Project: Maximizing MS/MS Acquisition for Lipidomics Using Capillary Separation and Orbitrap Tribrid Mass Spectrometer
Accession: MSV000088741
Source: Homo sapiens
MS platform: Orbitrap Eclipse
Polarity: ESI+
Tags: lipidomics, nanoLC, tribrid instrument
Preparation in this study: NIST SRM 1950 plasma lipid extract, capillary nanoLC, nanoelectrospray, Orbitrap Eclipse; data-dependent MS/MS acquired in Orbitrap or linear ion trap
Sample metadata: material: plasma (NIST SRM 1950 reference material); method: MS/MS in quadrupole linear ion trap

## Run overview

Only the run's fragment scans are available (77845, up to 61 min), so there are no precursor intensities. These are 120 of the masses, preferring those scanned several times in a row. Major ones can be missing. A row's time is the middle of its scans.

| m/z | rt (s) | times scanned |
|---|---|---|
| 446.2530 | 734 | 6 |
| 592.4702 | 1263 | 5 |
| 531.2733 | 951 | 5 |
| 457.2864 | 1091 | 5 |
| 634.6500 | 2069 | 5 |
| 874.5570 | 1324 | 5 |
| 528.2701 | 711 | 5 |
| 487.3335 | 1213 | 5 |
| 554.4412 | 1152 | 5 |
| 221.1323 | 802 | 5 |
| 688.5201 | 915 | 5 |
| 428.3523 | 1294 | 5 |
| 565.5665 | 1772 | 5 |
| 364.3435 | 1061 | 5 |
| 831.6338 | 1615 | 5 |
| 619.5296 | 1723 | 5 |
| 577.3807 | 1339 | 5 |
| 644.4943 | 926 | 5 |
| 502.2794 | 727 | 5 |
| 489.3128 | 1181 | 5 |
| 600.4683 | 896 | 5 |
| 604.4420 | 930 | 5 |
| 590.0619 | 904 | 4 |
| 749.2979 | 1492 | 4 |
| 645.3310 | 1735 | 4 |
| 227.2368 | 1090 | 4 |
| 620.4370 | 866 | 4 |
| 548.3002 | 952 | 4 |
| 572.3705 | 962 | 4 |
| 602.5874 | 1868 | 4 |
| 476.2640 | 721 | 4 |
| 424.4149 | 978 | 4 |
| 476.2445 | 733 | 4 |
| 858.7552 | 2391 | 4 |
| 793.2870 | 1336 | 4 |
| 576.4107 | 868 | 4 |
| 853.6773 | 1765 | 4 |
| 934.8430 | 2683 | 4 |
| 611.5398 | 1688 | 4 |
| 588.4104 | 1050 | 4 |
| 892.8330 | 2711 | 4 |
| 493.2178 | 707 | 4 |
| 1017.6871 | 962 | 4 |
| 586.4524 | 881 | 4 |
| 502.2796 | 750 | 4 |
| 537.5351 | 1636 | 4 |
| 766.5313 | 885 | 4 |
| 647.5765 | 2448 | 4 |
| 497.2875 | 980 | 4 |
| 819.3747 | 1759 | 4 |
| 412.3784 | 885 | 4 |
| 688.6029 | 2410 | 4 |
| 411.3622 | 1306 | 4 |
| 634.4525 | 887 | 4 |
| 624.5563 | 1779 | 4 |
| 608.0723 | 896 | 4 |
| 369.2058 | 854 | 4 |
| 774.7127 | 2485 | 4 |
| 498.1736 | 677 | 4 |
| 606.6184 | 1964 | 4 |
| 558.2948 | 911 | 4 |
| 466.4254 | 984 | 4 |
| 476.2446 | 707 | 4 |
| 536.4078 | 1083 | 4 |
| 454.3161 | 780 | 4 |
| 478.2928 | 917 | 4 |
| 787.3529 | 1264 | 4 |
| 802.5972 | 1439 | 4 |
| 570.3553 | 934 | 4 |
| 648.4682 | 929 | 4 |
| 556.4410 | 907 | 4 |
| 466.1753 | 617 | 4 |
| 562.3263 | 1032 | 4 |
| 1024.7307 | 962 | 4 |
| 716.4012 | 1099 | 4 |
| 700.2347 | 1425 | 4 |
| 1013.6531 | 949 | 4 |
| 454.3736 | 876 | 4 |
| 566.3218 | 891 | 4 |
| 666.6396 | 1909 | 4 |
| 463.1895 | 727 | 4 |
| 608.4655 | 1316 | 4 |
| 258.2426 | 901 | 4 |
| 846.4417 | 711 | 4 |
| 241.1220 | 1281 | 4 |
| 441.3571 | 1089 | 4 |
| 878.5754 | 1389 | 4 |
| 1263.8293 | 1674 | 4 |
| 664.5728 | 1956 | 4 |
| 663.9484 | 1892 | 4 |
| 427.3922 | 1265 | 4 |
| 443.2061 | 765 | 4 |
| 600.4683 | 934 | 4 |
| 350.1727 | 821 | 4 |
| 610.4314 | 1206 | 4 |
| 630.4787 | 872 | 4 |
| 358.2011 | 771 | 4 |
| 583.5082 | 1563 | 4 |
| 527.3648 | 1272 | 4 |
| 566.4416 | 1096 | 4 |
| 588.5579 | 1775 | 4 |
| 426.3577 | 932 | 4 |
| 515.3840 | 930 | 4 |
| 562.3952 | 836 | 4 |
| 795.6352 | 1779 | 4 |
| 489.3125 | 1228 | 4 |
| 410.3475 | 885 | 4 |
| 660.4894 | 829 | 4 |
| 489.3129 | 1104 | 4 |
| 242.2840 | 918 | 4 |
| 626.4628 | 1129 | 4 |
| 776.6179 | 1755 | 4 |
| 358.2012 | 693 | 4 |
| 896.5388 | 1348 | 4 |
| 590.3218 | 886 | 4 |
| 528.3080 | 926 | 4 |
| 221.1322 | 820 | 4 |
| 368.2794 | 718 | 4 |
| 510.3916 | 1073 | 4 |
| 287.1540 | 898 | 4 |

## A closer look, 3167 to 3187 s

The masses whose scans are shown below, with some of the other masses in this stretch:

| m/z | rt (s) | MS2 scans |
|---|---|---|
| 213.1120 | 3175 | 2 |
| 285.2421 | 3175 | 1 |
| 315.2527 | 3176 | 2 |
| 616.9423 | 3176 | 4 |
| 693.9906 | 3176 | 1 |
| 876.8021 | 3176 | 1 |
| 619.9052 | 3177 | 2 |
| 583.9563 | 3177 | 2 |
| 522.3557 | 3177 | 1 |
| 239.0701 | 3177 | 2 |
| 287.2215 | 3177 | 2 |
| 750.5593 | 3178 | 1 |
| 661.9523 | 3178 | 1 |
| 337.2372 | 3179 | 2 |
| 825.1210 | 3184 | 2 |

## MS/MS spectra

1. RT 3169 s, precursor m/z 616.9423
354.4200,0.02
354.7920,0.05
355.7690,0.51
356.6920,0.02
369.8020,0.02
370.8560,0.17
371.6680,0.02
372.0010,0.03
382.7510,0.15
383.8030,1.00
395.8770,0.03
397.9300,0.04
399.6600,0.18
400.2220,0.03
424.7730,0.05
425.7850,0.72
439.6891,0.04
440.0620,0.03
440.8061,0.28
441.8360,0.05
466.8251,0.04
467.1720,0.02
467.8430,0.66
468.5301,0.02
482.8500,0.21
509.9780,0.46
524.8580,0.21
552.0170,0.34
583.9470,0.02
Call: Reads as inorganic or metal-containing ion. Confidence 0.65.

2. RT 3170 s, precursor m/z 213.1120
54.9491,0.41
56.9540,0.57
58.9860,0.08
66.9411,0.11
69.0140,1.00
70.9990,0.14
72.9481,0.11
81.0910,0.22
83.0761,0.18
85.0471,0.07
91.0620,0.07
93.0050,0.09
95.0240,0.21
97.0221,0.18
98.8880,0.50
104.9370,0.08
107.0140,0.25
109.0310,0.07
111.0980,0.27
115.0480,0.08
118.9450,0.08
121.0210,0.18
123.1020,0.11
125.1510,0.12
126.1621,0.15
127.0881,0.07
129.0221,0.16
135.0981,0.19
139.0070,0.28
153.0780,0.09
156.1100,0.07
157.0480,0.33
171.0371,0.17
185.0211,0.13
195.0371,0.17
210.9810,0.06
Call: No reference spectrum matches. Formula: undetermined. Precursor loses C4H8 to 157.0480.

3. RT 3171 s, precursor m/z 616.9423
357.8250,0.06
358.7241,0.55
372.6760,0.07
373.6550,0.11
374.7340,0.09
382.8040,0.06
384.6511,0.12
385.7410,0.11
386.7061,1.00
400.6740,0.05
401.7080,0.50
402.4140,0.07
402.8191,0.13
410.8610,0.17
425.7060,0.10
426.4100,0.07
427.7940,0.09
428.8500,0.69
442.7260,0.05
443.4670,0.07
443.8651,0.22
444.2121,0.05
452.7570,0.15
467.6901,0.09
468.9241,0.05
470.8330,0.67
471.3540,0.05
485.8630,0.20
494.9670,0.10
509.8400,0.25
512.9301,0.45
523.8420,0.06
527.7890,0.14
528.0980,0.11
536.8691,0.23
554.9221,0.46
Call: Reads as inorganic or metal-containing ion. Confidence 0.65.

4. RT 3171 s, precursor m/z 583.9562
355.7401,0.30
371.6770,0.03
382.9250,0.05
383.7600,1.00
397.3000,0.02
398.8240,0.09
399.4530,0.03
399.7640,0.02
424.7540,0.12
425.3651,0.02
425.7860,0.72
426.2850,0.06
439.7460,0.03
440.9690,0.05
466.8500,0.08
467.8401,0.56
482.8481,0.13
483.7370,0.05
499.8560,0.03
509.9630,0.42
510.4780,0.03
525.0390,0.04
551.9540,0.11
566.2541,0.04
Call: Reads as inorganic or metal-containing ion. Confidence 0.65.

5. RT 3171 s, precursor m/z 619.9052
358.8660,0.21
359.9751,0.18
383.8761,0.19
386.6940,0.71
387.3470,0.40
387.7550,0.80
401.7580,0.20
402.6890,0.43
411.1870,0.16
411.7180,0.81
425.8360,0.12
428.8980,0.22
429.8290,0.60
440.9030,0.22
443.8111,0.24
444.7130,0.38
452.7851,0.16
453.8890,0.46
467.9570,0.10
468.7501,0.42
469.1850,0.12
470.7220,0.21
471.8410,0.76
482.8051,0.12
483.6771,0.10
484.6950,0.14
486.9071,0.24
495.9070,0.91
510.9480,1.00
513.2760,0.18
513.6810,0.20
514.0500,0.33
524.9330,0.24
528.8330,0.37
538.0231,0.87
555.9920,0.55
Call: Reads as inorganic or metal-containing ion. Confidence 0.65.

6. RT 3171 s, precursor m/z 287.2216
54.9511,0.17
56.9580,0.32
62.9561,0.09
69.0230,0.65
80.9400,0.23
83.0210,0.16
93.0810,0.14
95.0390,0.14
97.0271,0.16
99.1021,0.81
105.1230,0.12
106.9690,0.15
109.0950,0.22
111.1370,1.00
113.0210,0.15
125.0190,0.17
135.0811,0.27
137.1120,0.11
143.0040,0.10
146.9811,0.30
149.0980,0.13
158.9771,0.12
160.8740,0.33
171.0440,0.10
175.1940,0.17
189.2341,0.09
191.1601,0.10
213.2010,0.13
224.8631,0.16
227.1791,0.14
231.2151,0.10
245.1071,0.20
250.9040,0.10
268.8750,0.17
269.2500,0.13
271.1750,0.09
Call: Ion formula probably C16H31O4+. Some main peaks are unassigned, so the spectrum may be mixed.

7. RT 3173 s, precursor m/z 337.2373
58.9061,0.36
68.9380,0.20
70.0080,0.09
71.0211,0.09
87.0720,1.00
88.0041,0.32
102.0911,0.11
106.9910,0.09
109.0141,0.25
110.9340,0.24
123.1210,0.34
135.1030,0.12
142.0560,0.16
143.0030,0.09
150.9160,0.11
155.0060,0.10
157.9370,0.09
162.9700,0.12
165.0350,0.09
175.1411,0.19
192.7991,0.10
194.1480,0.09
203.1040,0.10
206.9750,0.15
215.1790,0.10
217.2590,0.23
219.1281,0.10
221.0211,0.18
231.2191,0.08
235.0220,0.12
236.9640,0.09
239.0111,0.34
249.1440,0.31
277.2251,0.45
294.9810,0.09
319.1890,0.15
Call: Ion formula probably C20H33O4+. Some main peaks are unassigned, so the spectrum may be mixed.

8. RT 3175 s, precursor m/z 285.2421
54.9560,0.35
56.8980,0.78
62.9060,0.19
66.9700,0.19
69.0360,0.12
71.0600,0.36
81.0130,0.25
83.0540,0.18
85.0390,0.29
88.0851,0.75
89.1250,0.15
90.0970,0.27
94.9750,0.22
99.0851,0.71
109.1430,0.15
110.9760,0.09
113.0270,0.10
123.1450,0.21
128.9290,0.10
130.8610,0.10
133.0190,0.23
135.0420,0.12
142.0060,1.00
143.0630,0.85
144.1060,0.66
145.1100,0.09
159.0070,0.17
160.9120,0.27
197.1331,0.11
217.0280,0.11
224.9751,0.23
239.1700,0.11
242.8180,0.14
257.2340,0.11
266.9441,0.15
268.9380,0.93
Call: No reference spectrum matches. Formula: undetermined.

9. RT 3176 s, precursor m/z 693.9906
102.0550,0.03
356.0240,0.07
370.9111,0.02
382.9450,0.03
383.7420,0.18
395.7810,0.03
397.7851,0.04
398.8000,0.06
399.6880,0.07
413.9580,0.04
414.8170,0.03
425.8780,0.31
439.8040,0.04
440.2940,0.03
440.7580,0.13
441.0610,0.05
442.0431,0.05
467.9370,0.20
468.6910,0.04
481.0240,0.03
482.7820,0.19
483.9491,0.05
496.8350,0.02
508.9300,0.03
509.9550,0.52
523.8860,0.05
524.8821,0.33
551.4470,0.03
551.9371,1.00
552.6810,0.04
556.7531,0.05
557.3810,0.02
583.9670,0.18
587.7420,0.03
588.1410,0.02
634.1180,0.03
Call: Reads as inorganic or metal-containing ion. Confidence 0.65.

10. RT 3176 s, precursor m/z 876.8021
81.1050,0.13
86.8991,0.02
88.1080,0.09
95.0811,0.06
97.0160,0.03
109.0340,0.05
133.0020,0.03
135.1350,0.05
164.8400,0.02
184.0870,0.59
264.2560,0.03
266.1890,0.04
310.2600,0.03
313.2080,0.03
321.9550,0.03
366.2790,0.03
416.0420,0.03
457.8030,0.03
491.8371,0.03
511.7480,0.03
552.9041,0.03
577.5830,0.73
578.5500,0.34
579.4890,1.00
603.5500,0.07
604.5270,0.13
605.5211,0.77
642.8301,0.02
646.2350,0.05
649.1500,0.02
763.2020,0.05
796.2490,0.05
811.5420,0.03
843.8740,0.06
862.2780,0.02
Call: Ion formula probably C55H106NO6+.

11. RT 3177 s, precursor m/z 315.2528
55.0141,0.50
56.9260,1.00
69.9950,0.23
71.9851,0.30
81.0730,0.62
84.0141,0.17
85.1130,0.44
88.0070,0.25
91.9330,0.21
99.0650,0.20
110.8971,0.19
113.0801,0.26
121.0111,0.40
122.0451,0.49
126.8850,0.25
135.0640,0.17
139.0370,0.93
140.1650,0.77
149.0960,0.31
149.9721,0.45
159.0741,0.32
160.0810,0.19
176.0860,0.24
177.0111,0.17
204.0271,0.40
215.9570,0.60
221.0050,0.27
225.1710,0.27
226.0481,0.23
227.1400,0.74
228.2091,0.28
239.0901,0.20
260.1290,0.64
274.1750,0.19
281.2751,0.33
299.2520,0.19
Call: Ion formula probably C18H35O4+. Some main peaks are unassigned, so the spectrum may be mixed.

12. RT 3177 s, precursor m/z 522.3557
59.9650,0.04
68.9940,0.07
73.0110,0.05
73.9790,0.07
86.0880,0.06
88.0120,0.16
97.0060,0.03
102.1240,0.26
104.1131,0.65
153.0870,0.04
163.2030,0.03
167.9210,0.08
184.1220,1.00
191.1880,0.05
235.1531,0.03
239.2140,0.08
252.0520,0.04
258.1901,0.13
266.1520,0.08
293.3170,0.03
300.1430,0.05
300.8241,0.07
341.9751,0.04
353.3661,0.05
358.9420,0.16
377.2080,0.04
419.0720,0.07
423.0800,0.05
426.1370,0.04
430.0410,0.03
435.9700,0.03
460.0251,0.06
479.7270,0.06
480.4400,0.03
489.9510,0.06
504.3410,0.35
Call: Ion formula probably C26H53NO7P+. Some main peaks are unassigned, so the spectrum may be mixed.

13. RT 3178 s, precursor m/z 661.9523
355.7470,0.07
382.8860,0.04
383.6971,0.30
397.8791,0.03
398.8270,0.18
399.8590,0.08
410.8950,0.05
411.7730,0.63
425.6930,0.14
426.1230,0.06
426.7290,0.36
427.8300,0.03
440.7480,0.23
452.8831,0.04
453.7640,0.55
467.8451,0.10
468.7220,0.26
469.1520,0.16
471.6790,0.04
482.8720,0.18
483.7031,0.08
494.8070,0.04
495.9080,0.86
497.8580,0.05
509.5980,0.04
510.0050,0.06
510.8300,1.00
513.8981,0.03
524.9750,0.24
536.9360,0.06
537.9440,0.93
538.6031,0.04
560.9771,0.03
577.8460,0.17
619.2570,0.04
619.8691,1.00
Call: Reads as inorganic or metal-containing ion. Confidence 0.65.

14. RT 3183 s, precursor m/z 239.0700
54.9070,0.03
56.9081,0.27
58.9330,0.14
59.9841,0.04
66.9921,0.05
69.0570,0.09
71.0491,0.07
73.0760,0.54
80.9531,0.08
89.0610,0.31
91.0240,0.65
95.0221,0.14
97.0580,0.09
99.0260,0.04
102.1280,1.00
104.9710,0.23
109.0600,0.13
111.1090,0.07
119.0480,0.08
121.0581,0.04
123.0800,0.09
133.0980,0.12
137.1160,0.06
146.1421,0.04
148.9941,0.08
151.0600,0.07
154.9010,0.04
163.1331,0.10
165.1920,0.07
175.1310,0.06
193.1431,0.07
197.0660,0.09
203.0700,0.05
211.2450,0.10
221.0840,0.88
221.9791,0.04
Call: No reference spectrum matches. Formula: undetermined.

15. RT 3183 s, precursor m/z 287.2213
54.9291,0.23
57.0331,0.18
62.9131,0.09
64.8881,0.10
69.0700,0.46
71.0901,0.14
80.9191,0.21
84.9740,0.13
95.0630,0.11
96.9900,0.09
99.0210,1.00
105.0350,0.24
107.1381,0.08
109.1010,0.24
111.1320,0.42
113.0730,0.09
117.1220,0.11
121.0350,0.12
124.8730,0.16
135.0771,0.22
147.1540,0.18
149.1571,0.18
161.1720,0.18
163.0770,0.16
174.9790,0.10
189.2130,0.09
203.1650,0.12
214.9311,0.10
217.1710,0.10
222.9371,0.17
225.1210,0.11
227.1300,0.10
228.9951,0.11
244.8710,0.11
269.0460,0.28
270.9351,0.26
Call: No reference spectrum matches. Formula: undetermined.

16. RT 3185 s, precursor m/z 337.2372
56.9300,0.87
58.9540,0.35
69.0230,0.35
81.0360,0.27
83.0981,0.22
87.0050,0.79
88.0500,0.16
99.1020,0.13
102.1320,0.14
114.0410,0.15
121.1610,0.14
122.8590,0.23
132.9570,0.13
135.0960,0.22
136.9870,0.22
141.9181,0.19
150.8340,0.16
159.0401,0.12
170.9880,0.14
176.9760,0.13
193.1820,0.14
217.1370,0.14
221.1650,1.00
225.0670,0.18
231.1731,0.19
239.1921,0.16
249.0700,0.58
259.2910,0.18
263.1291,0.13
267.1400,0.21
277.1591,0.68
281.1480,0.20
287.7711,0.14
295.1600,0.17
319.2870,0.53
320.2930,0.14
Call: Ion formula probably C20H33O4+. Some main peaks are unassigned, so the spectrum may be mixed.

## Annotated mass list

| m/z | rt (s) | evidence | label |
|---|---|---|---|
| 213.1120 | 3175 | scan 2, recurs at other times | not assigned (perhaps background, or a peak's tail) |
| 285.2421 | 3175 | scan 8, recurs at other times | not assigned (perhaps background, or a peak's tail) |
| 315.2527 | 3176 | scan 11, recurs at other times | tentatively C18H35O4+ (the spectrum may be mixed) (perhaps background, or a peak's tail) |
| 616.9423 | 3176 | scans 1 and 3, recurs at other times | probably an inorganic or metal-containing ion (perhaps background, or a peak's tail) |
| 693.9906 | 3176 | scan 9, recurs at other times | probably an inorganic or metal-containing ion (perhaps background, or a peak's tail) |
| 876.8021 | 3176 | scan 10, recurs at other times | tentatively C55H106NO6+ (perhaps background, or a peak's tail) |
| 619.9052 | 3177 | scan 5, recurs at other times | probably an inorganic or metal-containing ion (perhaps background, or a peak's tail) |
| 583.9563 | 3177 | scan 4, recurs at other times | probably an inorganic or metal-containing ion (perhaps background, or a peak's tail) |
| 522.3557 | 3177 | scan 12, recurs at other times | tentatively C26H53NO7P+ (the spectrum may be mixed) (perhaps background, or a peak's tail) |
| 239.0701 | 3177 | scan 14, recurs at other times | not assigned (perhaps background, or a peak's tail) |
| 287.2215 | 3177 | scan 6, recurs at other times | tentatively C16H31O4+ (the spectrum may be mixed) (perhaps background, or a peak's tail) |
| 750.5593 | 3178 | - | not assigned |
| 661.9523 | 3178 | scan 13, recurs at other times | probably an inorganic or metal-containing ion (perhaps background, or a peak's tail) |
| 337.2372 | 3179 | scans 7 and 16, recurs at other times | tentatively C20H33O4+ (the spectrum may be mixed) (perhaps background, or a peak's tail) |
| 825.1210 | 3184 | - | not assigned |